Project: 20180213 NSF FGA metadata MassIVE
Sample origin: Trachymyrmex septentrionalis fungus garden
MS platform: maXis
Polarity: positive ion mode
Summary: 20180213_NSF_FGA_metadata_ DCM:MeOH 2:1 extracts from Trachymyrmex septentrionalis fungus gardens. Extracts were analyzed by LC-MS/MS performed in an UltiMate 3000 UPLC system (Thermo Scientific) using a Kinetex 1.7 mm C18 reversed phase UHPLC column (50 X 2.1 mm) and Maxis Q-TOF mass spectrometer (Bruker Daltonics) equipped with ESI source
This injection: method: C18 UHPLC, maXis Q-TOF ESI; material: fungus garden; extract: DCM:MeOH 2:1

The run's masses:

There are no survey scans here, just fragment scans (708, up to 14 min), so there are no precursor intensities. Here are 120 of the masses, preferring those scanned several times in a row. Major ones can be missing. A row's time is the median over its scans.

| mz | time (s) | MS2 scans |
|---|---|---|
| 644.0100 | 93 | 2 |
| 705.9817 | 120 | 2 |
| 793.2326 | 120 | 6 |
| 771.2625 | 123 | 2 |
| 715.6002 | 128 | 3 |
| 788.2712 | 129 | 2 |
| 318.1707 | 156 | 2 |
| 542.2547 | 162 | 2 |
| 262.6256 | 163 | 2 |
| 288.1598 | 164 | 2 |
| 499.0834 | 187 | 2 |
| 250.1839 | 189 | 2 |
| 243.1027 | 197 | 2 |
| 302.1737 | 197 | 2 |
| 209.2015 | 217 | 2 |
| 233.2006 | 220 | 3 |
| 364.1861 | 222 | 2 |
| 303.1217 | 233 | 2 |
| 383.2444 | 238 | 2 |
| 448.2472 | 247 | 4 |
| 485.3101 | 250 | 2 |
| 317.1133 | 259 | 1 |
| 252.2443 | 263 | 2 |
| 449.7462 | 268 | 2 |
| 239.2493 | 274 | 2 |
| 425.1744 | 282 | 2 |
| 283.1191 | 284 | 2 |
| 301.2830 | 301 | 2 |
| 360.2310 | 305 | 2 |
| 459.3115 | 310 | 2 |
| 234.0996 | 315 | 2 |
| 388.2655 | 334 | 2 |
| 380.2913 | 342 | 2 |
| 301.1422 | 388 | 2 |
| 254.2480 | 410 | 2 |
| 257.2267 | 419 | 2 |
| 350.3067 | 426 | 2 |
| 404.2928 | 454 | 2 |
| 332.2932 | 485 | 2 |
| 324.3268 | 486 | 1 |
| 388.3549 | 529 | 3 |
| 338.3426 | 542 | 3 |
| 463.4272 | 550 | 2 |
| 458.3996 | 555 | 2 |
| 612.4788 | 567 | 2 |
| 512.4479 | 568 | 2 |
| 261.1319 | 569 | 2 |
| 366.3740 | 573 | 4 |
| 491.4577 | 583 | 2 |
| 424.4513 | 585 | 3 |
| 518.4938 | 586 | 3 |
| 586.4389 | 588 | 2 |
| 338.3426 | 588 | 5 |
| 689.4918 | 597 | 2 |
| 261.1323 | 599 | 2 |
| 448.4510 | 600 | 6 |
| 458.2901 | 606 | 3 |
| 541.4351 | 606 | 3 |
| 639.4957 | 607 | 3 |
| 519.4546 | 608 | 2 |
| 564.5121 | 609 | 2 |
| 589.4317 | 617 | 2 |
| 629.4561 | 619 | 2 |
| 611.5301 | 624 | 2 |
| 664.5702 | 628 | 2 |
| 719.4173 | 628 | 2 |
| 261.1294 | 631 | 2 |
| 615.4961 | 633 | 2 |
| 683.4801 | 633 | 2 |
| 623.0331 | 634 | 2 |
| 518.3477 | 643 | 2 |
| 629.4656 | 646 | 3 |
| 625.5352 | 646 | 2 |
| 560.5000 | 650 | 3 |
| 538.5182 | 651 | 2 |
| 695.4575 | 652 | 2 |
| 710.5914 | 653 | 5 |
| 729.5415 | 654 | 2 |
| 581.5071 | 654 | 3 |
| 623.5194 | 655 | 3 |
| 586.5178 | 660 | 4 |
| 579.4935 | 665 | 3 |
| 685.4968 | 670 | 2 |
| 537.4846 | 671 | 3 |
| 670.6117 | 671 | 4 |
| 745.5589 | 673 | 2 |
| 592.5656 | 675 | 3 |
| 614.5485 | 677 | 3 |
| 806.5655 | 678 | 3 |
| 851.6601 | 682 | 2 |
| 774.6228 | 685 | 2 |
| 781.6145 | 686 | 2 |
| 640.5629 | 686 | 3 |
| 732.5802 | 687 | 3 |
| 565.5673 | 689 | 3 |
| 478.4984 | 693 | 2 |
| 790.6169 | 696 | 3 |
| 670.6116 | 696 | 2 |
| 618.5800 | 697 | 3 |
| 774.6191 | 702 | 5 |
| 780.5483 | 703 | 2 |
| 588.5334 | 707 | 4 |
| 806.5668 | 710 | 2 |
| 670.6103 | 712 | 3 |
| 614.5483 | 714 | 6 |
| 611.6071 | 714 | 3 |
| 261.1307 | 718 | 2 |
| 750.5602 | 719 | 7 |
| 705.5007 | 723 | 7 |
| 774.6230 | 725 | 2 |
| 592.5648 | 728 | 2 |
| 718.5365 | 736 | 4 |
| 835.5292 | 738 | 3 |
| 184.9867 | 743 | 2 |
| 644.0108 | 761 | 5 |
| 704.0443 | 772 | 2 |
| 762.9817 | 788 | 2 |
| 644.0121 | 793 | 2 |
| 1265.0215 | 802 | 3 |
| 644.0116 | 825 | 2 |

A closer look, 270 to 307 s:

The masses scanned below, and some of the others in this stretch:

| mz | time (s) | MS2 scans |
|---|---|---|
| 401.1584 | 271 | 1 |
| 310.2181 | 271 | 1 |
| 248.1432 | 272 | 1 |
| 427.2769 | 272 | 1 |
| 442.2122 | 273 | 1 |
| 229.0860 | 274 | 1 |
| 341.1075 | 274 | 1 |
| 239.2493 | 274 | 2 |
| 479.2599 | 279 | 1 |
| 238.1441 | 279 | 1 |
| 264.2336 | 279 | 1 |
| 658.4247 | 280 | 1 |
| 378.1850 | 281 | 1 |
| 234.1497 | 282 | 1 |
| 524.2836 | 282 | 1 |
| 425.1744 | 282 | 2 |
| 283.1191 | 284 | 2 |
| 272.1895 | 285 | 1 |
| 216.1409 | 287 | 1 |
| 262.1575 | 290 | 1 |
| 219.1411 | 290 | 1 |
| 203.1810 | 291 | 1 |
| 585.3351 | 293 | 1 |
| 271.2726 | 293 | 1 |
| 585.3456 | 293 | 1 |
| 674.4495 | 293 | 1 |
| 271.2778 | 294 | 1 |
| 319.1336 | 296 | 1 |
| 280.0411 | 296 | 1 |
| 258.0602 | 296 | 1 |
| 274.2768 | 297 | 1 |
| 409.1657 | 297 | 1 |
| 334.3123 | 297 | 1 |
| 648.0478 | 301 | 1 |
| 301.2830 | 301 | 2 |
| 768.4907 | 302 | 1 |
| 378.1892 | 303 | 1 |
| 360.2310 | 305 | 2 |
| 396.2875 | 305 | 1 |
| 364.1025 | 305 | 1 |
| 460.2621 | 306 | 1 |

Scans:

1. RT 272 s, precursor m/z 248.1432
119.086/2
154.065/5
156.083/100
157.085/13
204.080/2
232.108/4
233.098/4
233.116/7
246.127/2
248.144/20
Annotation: Ion formula probably C18H18N+. Some main peaks are unassigned, so the spectrum may be mixed.

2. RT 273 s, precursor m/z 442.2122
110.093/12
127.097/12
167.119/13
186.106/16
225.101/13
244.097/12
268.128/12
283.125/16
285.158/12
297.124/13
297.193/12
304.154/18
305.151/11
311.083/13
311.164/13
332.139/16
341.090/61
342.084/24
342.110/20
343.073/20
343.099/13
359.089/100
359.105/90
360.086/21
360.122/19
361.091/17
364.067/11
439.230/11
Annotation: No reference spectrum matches. No formula scored well.

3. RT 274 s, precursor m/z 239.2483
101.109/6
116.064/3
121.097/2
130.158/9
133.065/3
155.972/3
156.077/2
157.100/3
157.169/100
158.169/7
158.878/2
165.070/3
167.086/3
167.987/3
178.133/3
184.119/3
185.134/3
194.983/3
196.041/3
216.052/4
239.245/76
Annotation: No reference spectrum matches. Formula candidates: C15H31N2+, score 0.22. Low-mass fragments fit 157.169 C9H21N2+, 130.158 C8H20N+.

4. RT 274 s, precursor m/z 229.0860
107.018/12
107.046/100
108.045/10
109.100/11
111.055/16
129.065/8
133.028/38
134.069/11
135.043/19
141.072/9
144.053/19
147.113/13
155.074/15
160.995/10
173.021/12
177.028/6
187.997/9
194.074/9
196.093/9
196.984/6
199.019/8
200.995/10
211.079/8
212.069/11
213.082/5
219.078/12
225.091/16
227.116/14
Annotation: Likely formula C14H12O3 ([M+H]+, ion C14H13O3+). Some main peaks are unassigned, so the spectrum may be mixed.

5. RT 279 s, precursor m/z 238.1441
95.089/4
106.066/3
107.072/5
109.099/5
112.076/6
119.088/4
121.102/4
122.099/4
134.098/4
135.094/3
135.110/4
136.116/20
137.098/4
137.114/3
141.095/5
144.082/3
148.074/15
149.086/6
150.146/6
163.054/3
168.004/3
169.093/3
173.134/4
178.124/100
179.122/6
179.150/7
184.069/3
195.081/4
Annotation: Likely formula C13H19NO3 ([M+H]+, ion C13H20NO3+).

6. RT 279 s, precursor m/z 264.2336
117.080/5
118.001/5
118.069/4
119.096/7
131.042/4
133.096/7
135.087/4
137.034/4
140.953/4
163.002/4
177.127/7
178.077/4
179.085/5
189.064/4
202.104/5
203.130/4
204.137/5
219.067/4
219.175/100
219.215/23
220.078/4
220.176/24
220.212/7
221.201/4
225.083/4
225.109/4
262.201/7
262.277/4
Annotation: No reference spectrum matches. No formula scored well. Losses from the precursor: C2H7N to 219.175.

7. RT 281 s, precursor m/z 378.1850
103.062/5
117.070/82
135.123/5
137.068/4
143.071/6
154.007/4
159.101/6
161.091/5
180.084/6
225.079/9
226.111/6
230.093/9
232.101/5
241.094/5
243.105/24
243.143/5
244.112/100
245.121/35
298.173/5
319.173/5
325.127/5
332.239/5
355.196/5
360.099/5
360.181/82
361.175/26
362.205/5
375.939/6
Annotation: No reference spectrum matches. No formula scored well. Low-mass fragments fit 161.091 C6H13N2O3+, 117.070 C9H9+.

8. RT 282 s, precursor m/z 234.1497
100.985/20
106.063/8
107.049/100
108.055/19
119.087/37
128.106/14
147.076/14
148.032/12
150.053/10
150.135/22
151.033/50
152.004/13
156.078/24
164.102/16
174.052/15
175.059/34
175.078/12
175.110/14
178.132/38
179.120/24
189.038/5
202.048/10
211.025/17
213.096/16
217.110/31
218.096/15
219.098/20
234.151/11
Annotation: Ion formula probably C14H20NO2+. Some main peaks are unassigned, so the spectrum may be mixed.

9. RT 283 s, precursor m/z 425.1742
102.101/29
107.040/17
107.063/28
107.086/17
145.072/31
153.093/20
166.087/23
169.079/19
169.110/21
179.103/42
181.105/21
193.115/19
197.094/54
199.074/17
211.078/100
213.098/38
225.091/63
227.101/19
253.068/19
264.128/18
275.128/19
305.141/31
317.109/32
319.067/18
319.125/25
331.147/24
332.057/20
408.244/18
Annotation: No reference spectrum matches. No formula scored well. Low-mass fragments fit 107.086 C8H11+, 102.101 C4H12N3+.

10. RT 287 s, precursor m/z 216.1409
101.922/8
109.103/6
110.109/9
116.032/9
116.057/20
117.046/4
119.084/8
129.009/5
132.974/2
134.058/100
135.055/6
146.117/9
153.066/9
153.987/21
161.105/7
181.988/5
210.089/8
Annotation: Ion formula probably C11H22NOS+. Some main peaks are unassigned, so the spectrum may be mixed.

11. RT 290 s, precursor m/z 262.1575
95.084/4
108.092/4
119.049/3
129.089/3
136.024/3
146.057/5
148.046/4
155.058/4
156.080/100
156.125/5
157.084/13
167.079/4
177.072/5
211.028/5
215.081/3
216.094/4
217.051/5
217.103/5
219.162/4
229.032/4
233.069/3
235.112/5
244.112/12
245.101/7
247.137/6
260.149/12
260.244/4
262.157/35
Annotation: Ion formula probably C19H20N+. Confidence 0.54.
Peak formulas, by exact mass: 262.157 C19H20N+ (precursor); 156.080 C11H10N+

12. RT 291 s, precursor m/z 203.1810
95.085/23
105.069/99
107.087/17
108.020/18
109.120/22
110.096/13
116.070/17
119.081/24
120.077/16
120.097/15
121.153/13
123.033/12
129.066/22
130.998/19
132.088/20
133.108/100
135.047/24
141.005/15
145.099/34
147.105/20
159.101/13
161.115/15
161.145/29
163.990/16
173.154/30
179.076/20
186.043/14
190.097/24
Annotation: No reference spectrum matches. No formula scored well.

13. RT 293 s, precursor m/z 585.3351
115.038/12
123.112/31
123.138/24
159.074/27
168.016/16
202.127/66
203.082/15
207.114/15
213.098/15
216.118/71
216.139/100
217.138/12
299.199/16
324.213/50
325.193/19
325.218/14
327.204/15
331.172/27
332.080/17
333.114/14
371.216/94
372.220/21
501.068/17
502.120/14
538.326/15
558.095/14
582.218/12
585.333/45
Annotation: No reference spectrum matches. No formula scored well.

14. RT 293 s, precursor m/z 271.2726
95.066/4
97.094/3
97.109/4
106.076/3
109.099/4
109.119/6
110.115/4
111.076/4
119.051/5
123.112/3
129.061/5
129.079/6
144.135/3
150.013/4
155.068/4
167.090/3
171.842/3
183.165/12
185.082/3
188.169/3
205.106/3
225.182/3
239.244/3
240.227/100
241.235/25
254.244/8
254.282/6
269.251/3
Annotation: Ion formula probably C16H35N2O+. This scan alone may not settle the call. Some main peaks are unassigned, so the spectrum may be mixed.

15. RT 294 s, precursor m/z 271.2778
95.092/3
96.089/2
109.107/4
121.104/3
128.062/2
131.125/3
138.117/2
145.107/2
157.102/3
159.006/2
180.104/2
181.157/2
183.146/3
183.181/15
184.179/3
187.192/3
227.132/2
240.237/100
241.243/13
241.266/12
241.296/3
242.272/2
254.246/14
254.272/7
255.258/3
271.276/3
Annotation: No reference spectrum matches. No formula scored well. Losses from the precursor: CH2O to 241.266, CH5N to 240.237.

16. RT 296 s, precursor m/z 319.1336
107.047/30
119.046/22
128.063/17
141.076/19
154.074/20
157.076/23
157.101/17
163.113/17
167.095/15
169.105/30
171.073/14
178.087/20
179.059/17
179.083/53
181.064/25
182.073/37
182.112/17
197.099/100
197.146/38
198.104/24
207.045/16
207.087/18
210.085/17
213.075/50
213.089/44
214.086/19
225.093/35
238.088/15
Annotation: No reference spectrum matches. No formula scored well. Low-mass fragments fit 157.101 C12H13+, 141.076 C5H9N4O+.

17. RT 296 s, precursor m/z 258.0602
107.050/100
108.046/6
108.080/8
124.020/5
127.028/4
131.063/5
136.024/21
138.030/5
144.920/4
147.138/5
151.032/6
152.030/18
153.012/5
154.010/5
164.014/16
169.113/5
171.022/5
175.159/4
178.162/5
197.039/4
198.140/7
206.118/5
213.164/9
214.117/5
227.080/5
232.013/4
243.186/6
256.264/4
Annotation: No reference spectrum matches. Formula candidates: C8H11F3NO5+, score 0.15. Low-mass fragments fit 107.050 C7H7O+.

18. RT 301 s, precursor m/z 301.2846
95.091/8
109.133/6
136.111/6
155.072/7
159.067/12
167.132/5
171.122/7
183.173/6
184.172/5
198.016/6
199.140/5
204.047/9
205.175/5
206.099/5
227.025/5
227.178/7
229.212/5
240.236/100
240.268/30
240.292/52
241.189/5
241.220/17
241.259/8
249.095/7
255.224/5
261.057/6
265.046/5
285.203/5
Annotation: Composition C17H37N2O2+; not identified further. This scan alone may not settle the call. Some main peaks are unassigned, so the spectrum may be mixed.

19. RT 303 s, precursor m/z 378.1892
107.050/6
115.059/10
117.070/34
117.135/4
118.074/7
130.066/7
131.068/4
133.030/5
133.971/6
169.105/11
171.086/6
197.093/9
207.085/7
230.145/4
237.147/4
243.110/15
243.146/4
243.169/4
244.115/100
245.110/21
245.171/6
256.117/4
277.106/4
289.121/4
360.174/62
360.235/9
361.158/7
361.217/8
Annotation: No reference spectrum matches. No formula scored well. Low-mass fragments fit 171.086 C6H11N4O2+, 130.066 C9H8N+, 117.070 C9H9+, 107.050 C7H7O+.

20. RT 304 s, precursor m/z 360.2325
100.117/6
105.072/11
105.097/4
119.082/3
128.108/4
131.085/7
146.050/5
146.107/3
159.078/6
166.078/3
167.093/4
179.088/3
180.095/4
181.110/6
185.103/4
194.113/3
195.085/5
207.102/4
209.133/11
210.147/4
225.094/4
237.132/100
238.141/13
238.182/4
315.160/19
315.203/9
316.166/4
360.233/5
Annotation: Ion formula probably C25H30NO+. Some main peaks are unassigned, so the spectrum may be mixed.

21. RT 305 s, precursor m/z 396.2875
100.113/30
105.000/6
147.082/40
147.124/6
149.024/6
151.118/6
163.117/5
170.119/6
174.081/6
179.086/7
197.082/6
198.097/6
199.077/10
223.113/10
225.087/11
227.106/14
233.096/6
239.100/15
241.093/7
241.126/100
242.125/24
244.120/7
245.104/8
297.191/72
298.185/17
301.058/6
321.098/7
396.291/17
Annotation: Ion formula probably C26H38NO2+. This scan alone may not settle the call. Some main peaks are unassigned, so the spectrum may be mixed.

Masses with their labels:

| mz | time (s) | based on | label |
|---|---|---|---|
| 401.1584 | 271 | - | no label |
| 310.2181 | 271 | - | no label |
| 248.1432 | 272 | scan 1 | tentatively C18H18N+ (the spectrum may be mixed) |
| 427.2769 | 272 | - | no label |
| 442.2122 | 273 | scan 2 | no label |
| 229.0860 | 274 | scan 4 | probably C14H12O3 [M+H]+ (the spectrum may be mixed) |
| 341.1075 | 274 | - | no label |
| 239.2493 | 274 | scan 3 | no label |
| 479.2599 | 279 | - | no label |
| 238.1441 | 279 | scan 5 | probably C13H19NO3 [M+H]+ |
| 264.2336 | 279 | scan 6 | no label |
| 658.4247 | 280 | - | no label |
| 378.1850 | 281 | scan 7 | no label |
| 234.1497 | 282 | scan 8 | tentatively C14H20NO2+ (the spectrum may be mixed) |
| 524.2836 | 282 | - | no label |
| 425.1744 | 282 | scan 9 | no label |
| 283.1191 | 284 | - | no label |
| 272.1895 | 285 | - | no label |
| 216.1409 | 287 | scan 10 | tentatively C11H22NOS+ (the spectrum may be mixed) |
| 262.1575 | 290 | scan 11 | tentatively C19H20N+ |
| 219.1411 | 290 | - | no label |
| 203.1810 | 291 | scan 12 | no label |
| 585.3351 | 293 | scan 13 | no label |
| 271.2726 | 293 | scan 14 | tentatively C16H35N2O+ (the spectrum may be mixed) |
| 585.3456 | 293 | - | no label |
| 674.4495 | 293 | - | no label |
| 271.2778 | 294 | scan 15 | no label |
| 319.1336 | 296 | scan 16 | no label |
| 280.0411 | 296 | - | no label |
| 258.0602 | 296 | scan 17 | no label |
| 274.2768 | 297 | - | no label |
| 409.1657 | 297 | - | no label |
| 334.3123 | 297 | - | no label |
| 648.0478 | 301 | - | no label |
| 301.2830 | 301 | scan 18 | probably C17H37N2O2+ (the spectrum may be mixed) |
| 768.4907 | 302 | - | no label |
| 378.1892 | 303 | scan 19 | no label |
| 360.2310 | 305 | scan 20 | tentatively C25H30NO+ (the spectrum may be mixed) |
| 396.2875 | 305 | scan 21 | tentatively C26H38NO2+ (the spectrum may be mixed) |
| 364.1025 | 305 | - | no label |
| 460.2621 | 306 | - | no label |